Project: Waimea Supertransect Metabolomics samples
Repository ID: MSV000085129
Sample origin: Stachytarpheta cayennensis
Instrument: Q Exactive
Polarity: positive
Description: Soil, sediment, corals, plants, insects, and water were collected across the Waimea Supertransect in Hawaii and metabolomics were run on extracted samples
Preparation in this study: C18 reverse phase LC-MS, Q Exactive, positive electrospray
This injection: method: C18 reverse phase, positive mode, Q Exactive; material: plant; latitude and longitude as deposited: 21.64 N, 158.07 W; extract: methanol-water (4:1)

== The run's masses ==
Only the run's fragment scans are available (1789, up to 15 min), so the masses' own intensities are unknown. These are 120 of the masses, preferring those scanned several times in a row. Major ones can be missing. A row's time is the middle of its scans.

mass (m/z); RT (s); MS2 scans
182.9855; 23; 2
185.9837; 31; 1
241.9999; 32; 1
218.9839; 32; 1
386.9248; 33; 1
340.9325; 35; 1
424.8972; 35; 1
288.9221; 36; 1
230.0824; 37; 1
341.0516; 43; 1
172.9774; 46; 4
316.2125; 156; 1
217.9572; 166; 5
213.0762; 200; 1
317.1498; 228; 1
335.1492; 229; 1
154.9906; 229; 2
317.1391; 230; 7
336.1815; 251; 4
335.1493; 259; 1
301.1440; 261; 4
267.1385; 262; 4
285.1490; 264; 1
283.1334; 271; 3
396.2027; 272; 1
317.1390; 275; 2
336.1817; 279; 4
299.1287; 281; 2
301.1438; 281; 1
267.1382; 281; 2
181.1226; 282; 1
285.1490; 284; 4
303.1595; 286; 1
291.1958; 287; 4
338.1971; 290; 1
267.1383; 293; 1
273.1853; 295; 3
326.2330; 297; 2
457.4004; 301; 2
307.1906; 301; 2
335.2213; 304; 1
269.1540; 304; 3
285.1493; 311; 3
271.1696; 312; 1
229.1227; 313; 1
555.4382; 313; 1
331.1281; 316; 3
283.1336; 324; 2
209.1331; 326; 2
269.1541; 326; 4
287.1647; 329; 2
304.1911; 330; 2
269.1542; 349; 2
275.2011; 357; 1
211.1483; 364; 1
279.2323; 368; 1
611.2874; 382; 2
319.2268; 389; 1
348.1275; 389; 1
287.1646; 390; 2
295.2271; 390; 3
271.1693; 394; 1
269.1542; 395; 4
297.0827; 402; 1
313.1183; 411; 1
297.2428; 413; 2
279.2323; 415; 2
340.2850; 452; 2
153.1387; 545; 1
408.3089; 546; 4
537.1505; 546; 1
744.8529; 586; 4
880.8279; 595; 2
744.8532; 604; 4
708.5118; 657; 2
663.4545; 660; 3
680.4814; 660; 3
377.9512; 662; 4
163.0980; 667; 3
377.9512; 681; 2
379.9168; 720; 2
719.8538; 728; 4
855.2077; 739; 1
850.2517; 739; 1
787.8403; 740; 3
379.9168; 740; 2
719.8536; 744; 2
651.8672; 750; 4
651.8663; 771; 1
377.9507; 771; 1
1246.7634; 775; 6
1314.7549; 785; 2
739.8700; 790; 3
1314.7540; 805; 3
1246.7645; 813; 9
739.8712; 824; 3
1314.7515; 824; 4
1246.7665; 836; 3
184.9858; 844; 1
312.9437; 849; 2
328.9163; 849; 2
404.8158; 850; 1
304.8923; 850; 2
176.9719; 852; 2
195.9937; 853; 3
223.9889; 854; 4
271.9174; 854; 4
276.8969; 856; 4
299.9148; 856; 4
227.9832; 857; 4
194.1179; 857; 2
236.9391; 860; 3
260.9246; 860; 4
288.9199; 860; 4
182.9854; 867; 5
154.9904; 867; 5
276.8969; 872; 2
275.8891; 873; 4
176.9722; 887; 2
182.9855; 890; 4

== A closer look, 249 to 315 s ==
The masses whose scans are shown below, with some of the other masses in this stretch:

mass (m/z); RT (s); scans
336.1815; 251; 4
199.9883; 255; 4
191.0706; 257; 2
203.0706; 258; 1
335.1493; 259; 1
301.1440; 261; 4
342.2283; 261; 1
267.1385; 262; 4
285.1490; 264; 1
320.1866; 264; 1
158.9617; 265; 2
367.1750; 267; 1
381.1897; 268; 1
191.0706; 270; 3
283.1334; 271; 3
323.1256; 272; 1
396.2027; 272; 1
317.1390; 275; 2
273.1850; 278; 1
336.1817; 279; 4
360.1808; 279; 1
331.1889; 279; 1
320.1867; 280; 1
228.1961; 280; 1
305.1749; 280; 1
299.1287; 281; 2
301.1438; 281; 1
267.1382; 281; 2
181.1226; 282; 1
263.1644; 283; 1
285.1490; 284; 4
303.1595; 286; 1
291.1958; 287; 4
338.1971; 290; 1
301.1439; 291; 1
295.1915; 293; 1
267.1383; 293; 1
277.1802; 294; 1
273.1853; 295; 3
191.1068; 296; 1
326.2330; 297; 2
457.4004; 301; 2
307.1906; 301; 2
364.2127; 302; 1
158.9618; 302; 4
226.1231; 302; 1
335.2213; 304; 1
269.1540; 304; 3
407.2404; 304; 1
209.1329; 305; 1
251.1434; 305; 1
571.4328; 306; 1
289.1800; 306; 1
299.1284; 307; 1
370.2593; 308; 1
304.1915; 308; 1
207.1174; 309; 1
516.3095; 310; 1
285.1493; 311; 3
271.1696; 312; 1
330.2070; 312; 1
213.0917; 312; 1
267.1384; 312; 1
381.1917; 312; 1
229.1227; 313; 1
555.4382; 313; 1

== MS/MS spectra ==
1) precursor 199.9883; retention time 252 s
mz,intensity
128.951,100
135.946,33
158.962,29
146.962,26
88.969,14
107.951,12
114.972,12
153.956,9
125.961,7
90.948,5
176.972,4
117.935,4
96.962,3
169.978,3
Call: Reads as inorganic or metal-containing ion. Estimated probability 0.80.

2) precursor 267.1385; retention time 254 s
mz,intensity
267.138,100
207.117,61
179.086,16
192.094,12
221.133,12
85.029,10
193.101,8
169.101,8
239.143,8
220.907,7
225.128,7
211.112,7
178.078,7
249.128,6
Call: Ion formula C18H19O2+; adduct and structure open. Estimated probability 1.00.
Fragment ions: m/z 85.029 C4H5O2+ loss of C14H14; m/z 169.101 C13H13+ loss of C5H6O2; m/z 178.078 C14H10+•; m/z 179.086 C14H11+ loss of C4H8O2; m/z 192.094 C15H12+•; m/z 193.101 C15H13+ loss of C3H6O2; m/z 207.117 C16H15+ loss of C2H4O2; m/z 211.112 C15H15O+ loss of C3H4O; m/z 221.133 C17H17+ loss of CH2O2; m/z 225.128 C16H17O+ loss of C2H2O; m/z 239.143 C17H19O+ loss of CO; m/z 249.128 C18H17O+ loss of H2O; m/z 267.138 C18H19O2+ precursor

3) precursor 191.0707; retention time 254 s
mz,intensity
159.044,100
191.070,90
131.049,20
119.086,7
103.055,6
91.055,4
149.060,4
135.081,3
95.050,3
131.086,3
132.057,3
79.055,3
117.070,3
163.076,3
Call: Level 3: related to the [M+H-H2O]+ ion of Sinapyl alcohol, COc1cc(C=CCO)cc(OC)c1O, with -H2 (-2.0157 Da). That gives C11H11O3+. The link is tentative.
Fragment ions: m/z 79.055 C6H7+ loss of C5H4O3; m/z 91.055 C7H7+ loss of C4H4O3; m/z 95.050 C6H7O+ loss of C5H4O2; m/z 103.055 C8H7+ loss of C3H4O3; m/z 117.070 C9H9+ loss of C2H2O3; m/z 119.086 C9H11+ loss of C2O3; m/z 131.049 C9H7O+ loss of C2H4O2; m/z 135.081 C9H11O+ loss of C2O2; m/z 149.060 C9H9O2+ loss of C2H2O; m/z 159.044 C10H7O2+ loss of CH4O; m/z 163.076 C10H11O2+ loss of CO; m/z 191.070 C11H11O3+ precursor

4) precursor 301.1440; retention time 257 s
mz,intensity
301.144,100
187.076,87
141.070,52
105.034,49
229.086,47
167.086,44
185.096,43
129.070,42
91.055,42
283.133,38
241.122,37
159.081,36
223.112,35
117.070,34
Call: Ion formula C18H21O4+; adduct and structure open. Estimated probability 0.99.
Fragment ions: m/z 91.055 C7H7+; m/z 105.034 C7H5O+ loss of C11H16O3; m/z 117.070 C9H9+ loss of C9H12O4; m/z 129.070 C10H9+ loss of C8H12O4; m/z 141.070 C11H9+ loss of C7H12O4; m/z 159.081 C11H11O+ loss of C7H10O3; m/z 167.086 C13H11+ loss of C5H10O4; m/z 185.096 C13H13O+ loss of C5H8O3; m/z 187.076 C12H11O2+ loss of C6H10O2; m/z 223.112 C16H15O+ loss of C2H6O3; m/z 241.122 C16H17O2+ loss of C2H4O2; m/z 283.133 C18H19O3+ loss of H2O; m/z 301.144 C18H21O4+ precursor

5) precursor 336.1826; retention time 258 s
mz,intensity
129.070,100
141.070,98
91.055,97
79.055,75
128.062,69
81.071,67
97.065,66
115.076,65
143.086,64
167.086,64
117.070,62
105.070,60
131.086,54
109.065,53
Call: Ion C18H26NO5+, likely [M+NH4]+ of C18H22O5; structure open. Estimated probability 0.73.
Fragment ions: m/z 79.055 C6H7+; m/z 81.071 C6H9+; m/z 91.055 C7H7+; m/z 97.065 C6H9O+; m/z 105.070 C8H9+; m/z 109.065 C7H9O+; m/z 115.076 C6H11O2+; m/z 117.070 C9H9+; m/z 128.062 C10H8+•; m/z 129.070 C10H9+; m/z 131.086 C10H11+; m/z 141.070 C11H9+ loss of C7H17NO5; m/z 143.086 C11H11+ loss of C7H15NO5; m/z 167.086 C13H11+

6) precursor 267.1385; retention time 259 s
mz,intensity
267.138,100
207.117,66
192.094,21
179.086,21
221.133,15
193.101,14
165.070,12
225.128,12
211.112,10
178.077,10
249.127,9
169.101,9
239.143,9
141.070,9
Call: Ion formula C18H19O2+; adduct and structure open. Estimated probability 1.00.
Fragment ions: m/z 141.070 C11H9+ loss of C7H10O2; m/z 165.070 C13H9+ loss of C5H10O2; m/z 169.101 C13H13+ loss of C5H6O2; m/z 179.086 C14H11+ loss of C4H8O2; m/z 192.094 C15H12+•; m/z 193.101 C15H13+ loss of C3H6O2; m/z 207.117 C16H15+ loss of C2H4O2; m/z 211.112 C15H15O+ loss of C3H4O; m/z 221.133 C17H17+ loss of CH2O2; m/z 225.128 C16H17O+ loss of C2H2O; m/z 267.138 C18H19O2+ precursor

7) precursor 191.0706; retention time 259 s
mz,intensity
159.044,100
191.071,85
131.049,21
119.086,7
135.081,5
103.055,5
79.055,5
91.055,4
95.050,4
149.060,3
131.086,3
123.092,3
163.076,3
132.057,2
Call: Ion formula C11H11O3+; adduct and structure open. Estimated probability 1.00.
Fragment ions: m/z 79.055 C6H7+ loss of C5H4O3; m/z 91.055 C7H7+ loss of C4H4O3; m/z 103.055 C8H7+ loss of C3H4O3; m/z 119.086 C9H11+ loss of C2O3; m/z 131.049 C9H7O+ loss of C2H4O2; m/z 135.081 C9H11O+ loss of C2O2; m/z 159.044 C10H7O2+ loss of CH4O; m/z 191.071 C11H11O3+ precursor

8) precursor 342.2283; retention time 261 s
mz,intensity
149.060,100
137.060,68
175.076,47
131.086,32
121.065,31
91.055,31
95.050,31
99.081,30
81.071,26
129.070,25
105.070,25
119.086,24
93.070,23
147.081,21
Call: Ion C18H32NO5+, likely [M+NH4]+ of C18H28O5; structure open. Estimated probability 0.84.
Fragment ions: m/z 81.071 C6H9+; m/z 91.055 C7H7+; m/z 93.070 C7H9+; m/z 95.050 C6H7O+; m/z 99.081 C6H11O+; m/z 105.070 C8H9+; m/z 119.086 C9H11+; m/z 121.065 C8H9O+; m/z 129.070 C10H9+; m/z 131.086 C10H11+; m/z 137.060 C8H9O2+; m/z 147.081 C10H11O+; m/z 149.060 C9H9O2+; m/z 175.076 C11H11O2+

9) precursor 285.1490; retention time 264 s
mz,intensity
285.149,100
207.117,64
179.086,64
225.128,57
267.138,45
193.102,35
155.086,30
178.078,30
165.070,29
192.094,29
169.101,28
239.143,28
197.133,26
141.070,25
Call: Ion formula C18H21O3+; adduct and structure open. Estimated probability 0.99.
Fragment ions: m/z 141.070 C11H9+ loss of C7H12O3; m/z 155.086 C12H11+ loss of C6H10O3; m/z 165.070 C13H9+ loss of C5H12O3; m/z 169.101 C13H13+ loss of C5H8O3; m/z 178.078 C14H10+•; m/z 179.086 C14H11+ loss of C4H10O3; m/z 192.094 C15H12+•; m/z 193.102 C15H13+ loss of C3H8O3; m/z 197.133 C15H17+ loss of C3H4O3; m/z 207.117 C16H15+ loss of C2H6O3; m/z 225.128 C16H17O+ loss of C2H4O2; m/z 239.143 C17H19O+ loss of CH2O2; m/z 267.138 C18H19O2+ loss of H2O; m/z 285.149 C18H21O3+ precursor

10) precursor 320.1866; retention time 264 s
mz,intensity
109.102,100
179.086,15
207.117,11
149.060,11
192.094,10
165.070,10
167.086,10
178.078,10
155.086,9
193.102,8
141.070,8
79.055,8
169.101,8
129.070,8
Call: Tentative composition C18H26NO4+. Estimated probability 0.69.
Fragment ions: m/z 79.055 C6H7+; m/z 109.102 C8H13+; m/z 129.070 C10H9+ loss of C8H17NO4; m/z 141.070 C11H9+ loss of C7H17NO4; m/z 149.060 C9H9O2+ loss of C9H17NO2; m/z 155.086 C12H11+ loss of C6H15NO4; m/z 165.070 C13H9+; m/z 167.086 C13H11+; m/z 169.101 C13H13+ loss of C5H13NO4; m/z 192.094 C15H12+•; m/z 193.102 C15H13+; m/z 207.117 C16H15+

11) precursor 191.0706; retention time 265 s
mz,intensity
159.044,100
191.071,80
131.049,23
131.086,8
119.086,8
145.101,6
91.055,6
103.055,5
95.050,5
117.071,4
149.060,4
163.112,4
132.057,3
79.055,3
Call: Ion formula C11H11O3+; adduct and structure open. Estimated probability 1.00.
Fragment ions: m/z 91.055 C7H7+ loss of C4H4O3; m/z 95.050 C6H7O+ loss of C5H4O2; m/z 103.055 C8H7+ loss of C3H4O3; m/z 117.071 C9H9+ loss of C2H2O3; m/z 119.086 C9H11+ loss of C2O3; m/z 131.049 C9H7O+ loss of C2H4O2; m/z 149.060 C9H9O2+ loss of C2H2O; m/z 159.044 C10H7O2+ loss of CH4O; m/z 191.071 C11H11O3+ precursor

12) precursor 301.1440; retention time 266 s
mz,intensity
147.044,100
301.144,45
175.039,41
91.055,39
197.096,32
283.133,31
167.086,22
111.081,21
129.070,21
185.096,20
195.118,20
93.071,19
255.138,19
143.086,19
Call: Ion formula C18H21O4+; adduct and structure open. Estimated probability 1.00.
Fragment ions: m/z 91.055 C7H7+; m/z 93.071 C7H9+; m/z 111.081 C7H11O+ loss of C11H10O3; m/z 129.070 C10H9+ loss of C8H12O4; m/z 143.086 C11H11+ loss of C7H10O4; m/z 147.044 C9H7O2+ loss of C9H14O2; m/z 167.086 C13H11+ loss of C5H10O4; m/z 175.039 C10H7O3+ loss of C8H14O; m/z 185.096 C13H13O+ loss of C5H8O3; m/z 195.118 C15H15+ loss of C3H6O4; m/z 197.096 C14H13O+ loss of C4H8O3; m/z 283.133 C18H19O3+ loss of H2O; m/z 301.144 C18H21O4+ precursor

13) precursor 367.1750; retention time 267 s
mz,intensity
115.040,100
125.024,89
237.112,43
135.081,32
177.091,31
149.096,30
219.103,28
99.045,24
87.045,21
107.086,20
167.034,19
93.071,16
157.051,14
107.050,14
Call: Tentative composition C19H27O7+. Estimated probability 0.50.
Fragment ions: m/z 87.045 C4H7O2+; m/z 93.071 C7H9+; m/z 99.045 C5H7O2+; m/z 107.050 C7H7O+; m/z 107.086 C8H11+; m/z 115.040 C5H7O3+; m/z 125.024 C6H5O3+; m/z 135.081 C9H11O+; m/z 149.096 C10H13O+; m/z 157.051 C7H9O4+; m/z 167.034 C8H7O4+; m/z 177.091 C11H13O2+ loss of C8H14O5; m/z 219.103 C13H15O3+ loss of C6H12O4; m/z 237.112 C13H17O4+ loss of C6H10O3

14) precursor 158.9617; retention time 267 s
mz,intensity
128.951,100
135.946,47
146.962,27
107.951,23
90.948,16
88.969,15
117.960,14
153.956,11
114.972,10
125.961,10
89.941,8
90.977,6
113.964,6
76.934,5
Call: Reads as salt cluster ion. Estimated probability 0.80.

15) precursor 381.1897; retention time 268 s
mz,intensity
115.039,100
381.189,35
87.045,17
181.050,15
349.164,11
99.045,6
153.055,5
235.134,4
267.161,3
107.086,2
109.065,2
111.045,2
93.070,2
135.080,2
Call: Precursor loses CH4O to 349.164.

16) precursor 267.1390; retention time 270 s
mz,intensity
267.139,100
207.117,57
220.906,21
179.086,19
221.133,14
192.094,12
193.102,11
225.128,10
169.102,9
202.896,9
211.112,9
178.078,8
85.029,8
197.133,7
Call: Ion formula C18H19O2+; adduct and structure open. Estimated probability 1.00.
Fragment ions: m/z 85.029 C4H5O2+ loss of C14H14; m/z 169.102 C13H13+ loss of C5H6O2; m/z 178.078 C14H10+•; m/z 179.086 C14H11+ loss of C4H8O2; m/z 192.094 C15H12+•; m/z 193.102 C15H13+ loss of C3H6O2; m/z 197.133 C15H17+ loss of C3H2O2; m/z 207.117 C16H15+ loss of C2H4O2; m/z 211.112 C15H15O+ loss of C3H4O; m/z 221.133 C17H17+ loss of CH2O2; m/z 225.128 C16H17O+ loss of C2H2O; m/z 267.139 C18H19O2+ precursor
Possible structures for C18H20O3 [M+H-H2O]+ (probability): Allogibberic acid, C=C1CC23CC1(O)CCC2c1cccc(C)c1C3C(=O)O 11%; not listed 89%

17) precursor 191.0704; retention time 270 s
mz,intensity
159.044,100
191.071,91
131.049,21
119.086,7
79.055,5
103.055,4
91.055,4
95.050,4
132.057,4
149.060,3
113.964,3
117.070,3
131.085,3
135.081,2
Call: Ion formula C11H11O3+; adduct and structure open. Estimated probability 1.00.
Fragment ions: m/z 79.055 C6H7+ loss of C5H4O3; m/z 91.055 C7H7+ loss of C4H4O3; m/z 103.055 C8H7+ loss of C3H4O3; m/z 119.086 C9H11+ loss of C2O3; m/z 131.049 C9H7O+ loss of C2H4O2; m/z 159.044 C10H7O2+ loss of CH4O; m/z 191.071 C11H11O3+ precursor

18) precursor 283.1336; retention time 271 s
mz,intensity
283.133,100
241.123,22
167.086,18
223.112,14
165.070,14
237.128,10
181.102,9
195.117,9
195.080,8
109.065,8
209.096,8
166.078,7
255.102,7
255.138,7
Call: Ion formula C18H19O3+; adduct and structure open. Estimated probability 0.99.
Fragment ions: m/z 109.065 C7H9O+ loss of C11H10O2; m/z 165.070 C13H9+ loss of C5H10O3; m/z 166.078 C13H10+•; m/z 167.086 C13H11+ loss of C5H8O3; m/z 181.102 C14H13+ loss of C4H6O3; m/z 195.117 C15H15+ loss of C3H4O3; m/z 209.096 C15H13O+ loss of C3H6O2; m/z 223.112 C16H15O+ loss of C2H4O2; m/z 237.128 C17H17O+ loss of CH2O2; m/z 241.123 C16H17O2+ loss of C2H2O; m/z 255.102 C16H15O3+ loss of C2H4; m/z 255.138 C17H19O2+ loss of CO; m/z 283.133 C18H19O3+ precursor

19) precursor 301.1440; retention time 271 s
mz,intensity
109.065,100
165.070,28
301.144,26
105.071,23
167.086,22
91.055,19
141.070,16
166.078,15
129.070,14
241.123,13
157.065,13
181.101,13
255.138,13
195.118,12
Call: Ion formula C18H21O4+; adduct and structure open. Estimated probability 0.99.
Fragment ions: m/z 91.055 C7H7+; m/z 105.071 C8H9+ loss of C10H12O4; m/z 109.065 C7H9O+ loss of C11H12O3; m/z 129.070 C10H9+ loss of C8H12O4; m/z 141.070 C11H9+ loss of C7H12O4; m/z 157.065 C11H9O+ loss of C7H12O3; m/z 165.070 C13H9+ loss of C5H12O4; m/z 166.078 C13H10+•; m/z 167.086 C13H11+ loss of C5H10O4; m/z 195.118 C15H15+ loss of C3H6O4; m/z 241.123 C16H17O2+ loss of C2H4O2; m/z 255.138 C17H19O2+ loss of CH2O2; m/z 301.144 C18H21O4+ precursor

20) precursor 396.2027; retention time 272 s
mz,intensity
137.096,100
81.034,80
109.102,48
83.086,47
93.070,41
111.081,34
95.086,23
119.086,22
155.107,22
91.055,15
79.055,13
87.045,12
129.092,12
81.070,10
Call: Ion C20H30NO7+, likely [M+NH4]+ of C20H26O7; structure open. A better scan would help confirm this. Estimated probability 0.89.
Fragment ions: m/z 79.055 C6H7+; m/z 81.034 C5H5O+; m/z 81.070 C6H9+; m/z 83.086 C6H11+; m/z 87.045 C4H7O2+; m/z 91.055 C7H7+; m/z 93.070 C7H9+; m/z 95.086 C7H11+; m/z 109.102 C8H13+; m/z 111.081 C7H11O+; m/z 119.086 C9H11+; m/z 129.092 C7H13O2+; m/z 137.096 C9H13O+; m/z 155.107 C9H15O2+

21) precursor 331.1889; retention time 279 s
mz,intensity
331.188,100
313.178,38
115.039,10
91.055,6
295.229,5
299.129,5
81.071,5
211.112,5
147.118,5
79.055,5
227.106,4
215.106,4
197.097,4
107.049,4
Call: Tentative composition C18H28NaO4+. Estimated probability 0.81.
Fragment ions: m/z 79.055 C6H7+; m/z 81.071 C6H9+; m/z 91.055 C7H7+; m/z 107.049 C7H7O+; m/z 115.039 C5H7O3+; m/z 147.118 C11H15+ loss of C7H13NaO4; m/z 211.112 C15H15O+; m/z 215.106 C12H16NaO2+ loss of C6H12O2; m/z 227.106 C13H16NaO2+ loss of C5H12O2; m/z 313.178 C18H26NaO3+ loss of H2O; m/z 331.188 C18H28NaO4+ precursor

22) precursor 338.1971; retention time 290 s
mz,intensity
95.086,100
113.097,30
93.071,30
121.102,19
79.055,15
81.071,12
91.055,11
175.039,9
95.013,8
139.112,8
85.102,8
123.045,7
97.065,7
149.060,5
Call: Tentative composition C18H28NO5+. Estimated probability 0.53.
Fragment ions: m/z 79.055 C6H7+; m/z 81.071 C6H9+; m/z 85.102 C6H13+; m/z 91.055 C7H7+; m/z 93.071 C7H9+; m/z 95.013 C5H3O2+; m/z 95.086 C7H11+; m/z 97.065 C6H9O+; m/z 113.097 C7H13O+; m/z 121.102 C9H13+; m/z 123.045 C7H7O2+; m/z 139.112 C9H15O+ loss of C9H13NO4; m/z 149.060 C9H9O2+ loss of C9H19NO3; m/z 175.039 C10H7O3+

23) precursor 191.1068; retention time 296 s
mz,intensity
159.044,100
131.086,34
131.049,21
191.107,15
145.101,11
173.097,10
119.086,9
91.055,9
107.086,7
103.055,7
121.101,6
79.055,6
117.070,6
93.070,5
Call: Ion formula C12H15O2+; adduct and structure open.

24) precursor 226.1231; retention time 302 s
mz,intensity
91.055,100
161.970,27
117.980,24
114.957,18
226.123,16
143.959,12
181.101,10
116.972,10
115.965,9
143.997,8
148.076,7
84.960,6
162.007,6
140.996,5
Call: Ion formula C15H16NO+; adduct and structure open. Estimated probability 0.92.
Fragment ions: m/z 91.055 C7H7+ loss of C8H9NO; m/z 148.076 C9H10NO+ loss of C6H6; m/z 181.101 C14H13+ loss of CH3NO; m/z 226.123 C15H16NO+ precursor

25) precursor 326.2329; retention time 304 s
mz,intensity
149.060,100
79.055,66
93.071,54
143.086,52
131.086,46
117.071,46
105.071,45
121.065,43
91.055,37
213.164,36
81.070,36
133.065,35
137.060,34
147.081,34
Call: Ion formula C18H32NO4+; adduct and structure open. Estimated probability 0.99.
Fragment ions: m/z 79.055 C6H7+; m/z 81.070 C6H9+; m/z 91.055 C7H7+; m/z 93.071 C7H9+; m/z 105.071 C8H9+; m/z 117.071 C9H9+; m/z 121.065 C8H9O+; m/z 131.086 C10H11+; m/z 133.065 C9H9O+; m/z 137.060 C8H9O2+ loss of C10H23NO2; m/z 143.086 C11H11+; m/z 147.081 C10H11O+; m/z 149.060 C9H9O2+; m/z 213.164 C16H21+

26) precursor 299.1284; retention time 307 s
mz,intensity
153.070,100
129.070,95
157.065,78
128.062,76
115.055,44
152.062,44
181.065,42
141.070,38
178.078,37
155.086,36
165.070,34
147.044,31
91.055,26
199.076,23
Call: Ion formula C18H19O4+; adduct and structure open. Estimated probability 0.99.
Fragment ions: m/z 91.055 C7H7+; m/z 115.055 C9H7+ loss of C9H12O4; m/z 128.062 C10H8+•; m/z 129.070 C10H9+ loss of C8H10O4; m/z 141.070 C11H9+ loss of C7H10O4; m/z 147.044 C9H7O2+ loss of C9H12O2; m/z 152.062 C12H8+•; m/z 153.070 C12H9+ loss of C6H10O4; m/z 155.086 C12H11+ loss of C6H8O4; m/z 157.065 C11H9O+ loss of C7H10O3; m/z 165.070 C13H9+ loss of C5H10O4; m/z 178.078 C14H10+•; m/z 181.065 C13H9O+ loss of C5H10O3; m/z 199.076 C13H11O2+ loss of C5H8O2

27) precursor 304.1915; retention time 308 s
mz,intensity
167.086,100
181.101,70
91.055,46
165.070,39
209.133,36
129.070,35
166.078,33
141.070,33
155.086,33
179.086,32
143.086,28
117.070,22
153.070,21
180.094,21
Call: Ion C18H26NO3+, likely [M+NH4]+ of C18H22O3; structure open. Estimated probability 0.96.
Fragment ions: m/z 91.055 C7H7+; m/z 117.070 C9H9+ loss of C9H17NO3; m/z 129.070 C10H9+ loss of C8H17NO3; m/z 141.070 C11H9+ loss of C7H17NO3; m/z 143.086 C11H11+ loss of C7H15NO3; m/z 153.070 C12H9+; m/z 155.086 C12H11+ loss of C6H15NO3; m/z 165.070 C13H9+; m/z 166.078 C13H10+•; m/z 167.086 C13H11+; m/z 209.133 C16H17+

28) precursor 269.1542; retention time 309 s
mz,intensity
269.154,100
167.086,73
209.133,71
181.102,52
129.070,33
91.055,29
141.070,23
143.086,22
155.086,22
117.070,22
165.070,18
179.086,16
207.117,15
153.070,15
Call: Appears at about the same time as scan 27, and together they fit one molecule, C18H22O3, as [M+NH4]+ there and [M+H-H2O]+ here. So this ion is probably C18H21O2+.
Fragment ions: m/z 91.055 C7H7+ loss of C11H14O2; m/z 117.070 C9H9+ loss of C9H12O2; m/z 129.070 C10H9+ loss of C8H12O2; m/z 141.070 C11H9+ loss of C7H12O2; m/z 143.086 C11H11+ loss of C7H10O2; m/z 153.070 C12H9+ loss of C6H12O2; m/z 155.086 C12H11+ loss of C6H10O2; m/z 165.070 C13H9+ loss of C5H12O2; m/z 167.086 C13H11+ loss of C5H10O2; m/z 179.086 C14H11+ loss of C4H10O2; m/z 181.102 C14H13+ loss of C4H8O2; m/z 207.117 C16H15+ loss of C2H6O2; m/z 209.133 C16H17+ loss of C2H4O2; m/z 269.154 C18H21O2+ precursor

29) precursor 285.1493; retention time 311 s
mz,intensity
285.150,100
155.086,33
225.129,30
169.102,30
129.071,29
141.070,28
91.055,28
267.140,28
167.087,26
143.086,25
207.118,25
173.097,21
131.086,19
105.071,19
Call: Ion formula C18H21O3+; adduct and structure open. Estimated probability 0.99.
Fragment ions: m/z 91.055 C7H7+ loss of C11H14O3; m/z 105.071 C8H9+ loss of C10H12O3; m/z 129.071 C10H9+ loss of C8H12O3; m/z 131.086 C10H11+ loss of C8H10O3; m/z 141.070 C11H9+ loss of C7H12O3; m/z 143.086 C11H11+ loss of C7H10O3; m/z 155.086 C12H11+ loss of C6H10O3; m/z 167.087 C13H11+ loss of C5H10O3; m/z 169.102 C13H13+ loss of C5H8O3; m/z 173.097 C12H13O+ loss of C6H8O2; m/z 207.118 C16H15+ loss of C2H6O3; m/z 225.129 C16H17O+ loss of C2H4O2; m/z 267.140 C18H19O2+ loss of H2O; m/z 285.150 C18H21O3+ precursor

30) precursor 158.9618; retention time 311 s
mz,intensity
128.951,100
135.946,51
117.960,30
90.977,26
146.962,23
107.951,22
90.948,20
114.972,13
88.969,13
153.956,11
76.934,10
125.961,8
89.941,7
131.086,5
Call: Reads as salt cluster ion. Estimated probability 0.80.

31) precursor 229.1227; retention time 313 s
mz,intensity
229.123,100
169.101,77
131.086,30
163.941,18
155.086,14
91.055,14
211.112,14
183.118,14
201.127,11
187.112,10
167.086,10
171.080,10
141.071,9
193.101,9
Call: Ion formula C15H17O2+; adduct and structure open. Estimated probability 1.00.
Fragment ions: m/z 91.055 C7H7+ loss of C8H10O2; m/z 131.086 C10H11+ loss of C5H6O2; m/z 141.071 C11H9+ loss of C4H8O2; m/z 155.086 C12H11+ loss of C3H6O2; m/z 167.086 C13H11+ loss of C2H6O2; m/z 169.101 C13H13+ loss of C2H4O2; m/z 183.118 C14H15+ loss of CH2O2; m/z 187.112 C13H15O+ loss of C2H2O; m/z 193.101 C15H13+ loss of 2 H2O; m/z 211.112 C15H15O+ loss of H2O; m/z 229.123 C15H17O2+ precursor

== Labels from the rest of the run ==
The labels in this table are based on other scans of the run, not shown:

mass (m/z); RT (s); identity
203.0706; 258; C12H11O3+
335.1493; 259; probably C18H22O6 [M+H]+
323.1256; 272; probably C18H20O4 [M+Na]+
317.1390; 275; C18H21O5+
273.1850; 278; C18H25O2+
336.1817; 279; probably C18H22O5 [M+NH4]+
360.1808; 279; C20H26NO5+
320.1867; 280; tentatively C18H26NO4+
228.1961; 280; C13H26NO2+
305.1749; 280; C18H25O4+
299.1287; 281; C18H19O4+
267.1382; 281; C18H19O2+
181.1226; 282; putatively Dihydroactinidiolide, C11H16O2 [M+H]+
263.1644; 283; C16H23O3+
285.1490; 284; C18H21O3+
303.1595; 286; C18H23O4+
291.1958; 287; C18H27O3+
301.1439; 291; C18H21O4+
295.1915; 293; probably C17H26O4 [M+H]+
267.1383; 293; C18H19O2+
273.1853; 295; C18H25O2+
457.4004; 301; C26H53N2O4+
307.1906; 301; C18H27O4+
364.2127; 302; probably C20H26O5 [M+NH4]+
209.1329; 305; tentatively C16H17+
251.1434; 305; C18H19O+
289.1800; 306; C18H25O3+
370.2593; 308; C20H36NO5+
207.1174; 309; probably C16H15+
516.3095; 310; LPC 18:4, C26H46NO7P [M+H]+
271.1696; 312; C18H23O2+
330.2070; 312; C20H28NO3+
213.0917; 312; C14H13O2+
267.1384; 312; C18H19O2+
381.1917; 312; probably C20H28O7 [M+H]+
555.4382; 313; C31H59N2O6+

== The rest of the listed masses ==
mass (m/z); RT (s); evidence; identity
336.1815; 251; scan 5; probably C18H22O5 [M+NH4]+
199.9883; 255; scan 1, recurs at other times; probably an inorganic or metal-containing ion (perhaps background, or a peak's tail)
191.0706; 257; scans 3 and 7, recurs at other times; C11H11O3+ (perhaps background, or a peak's tail)
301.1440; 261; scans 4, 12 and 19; C18H21O4+
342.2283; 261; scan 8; probably C18H28O5 [M+NH4]+
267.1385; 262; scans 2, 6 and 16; C18H19O2+
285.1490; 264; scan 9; C18H21O3+
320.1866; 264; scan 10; tentatively C18H26NO4+
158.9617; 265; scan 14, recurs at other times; probably a salt cluster ion (perhaps background, or a peak's tail)
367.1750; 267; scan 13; tentatively C19H27O7+
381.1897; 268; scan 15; unlabelled
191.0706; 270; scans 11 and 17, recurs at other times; C11H11O3+ (perhaps background, or a peak's tail)
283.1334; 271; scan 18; C18H19O3+
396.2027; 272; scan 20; probably C20H26O7 [M+NH4]+
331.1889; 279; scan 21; tentatively C18H28NaO4+
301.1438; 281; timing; probably [M+H-H2O]+ of the molecule that gives 336.1817 (C18H22O5)
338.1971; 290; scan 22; tentatively C18H28NO5+
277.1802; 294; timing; probably [M+H-H2O]+ of the molecule that gives 295.1915 (C17H26O4)
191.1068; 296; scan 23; probably C12H15O2+
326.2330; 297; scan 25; C18H32NO4+
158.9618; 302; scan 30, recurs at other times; probably a salt cluster ion (perhaps background, or a peak's tail)
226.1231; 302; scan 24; C15H16NO+
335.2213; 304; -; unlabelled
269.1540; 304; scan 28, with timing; probably [M+H-H2O]+ of the molecule that gives 304.1915 (C18H22O3)
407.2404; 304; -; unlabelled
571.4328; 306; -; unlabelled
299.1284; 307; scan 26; C18H19O4+
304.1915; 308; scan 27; probably C18H22O3 [M+NH4]+
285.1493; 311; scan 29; C18H21O3+
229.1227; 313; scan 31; C15H17O2+

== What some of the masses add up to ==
- At 279 s, 2 masses probably come from one molecule, C18H22O5: 336.1817 [M+NH4]+ and 301.1438 [M+H-H2O]+.
- At 293 s, 2 masses probably come from one molecule, C17H26O4: 295.1915 [M+H]+ and 277.1802 [M+H-H2O]+.
- At 308 s, 2 masses probably come from one molecule, C18H22O3: 304.1915 [M+NH4]+ and 269.1540 [M+H-H2O]+.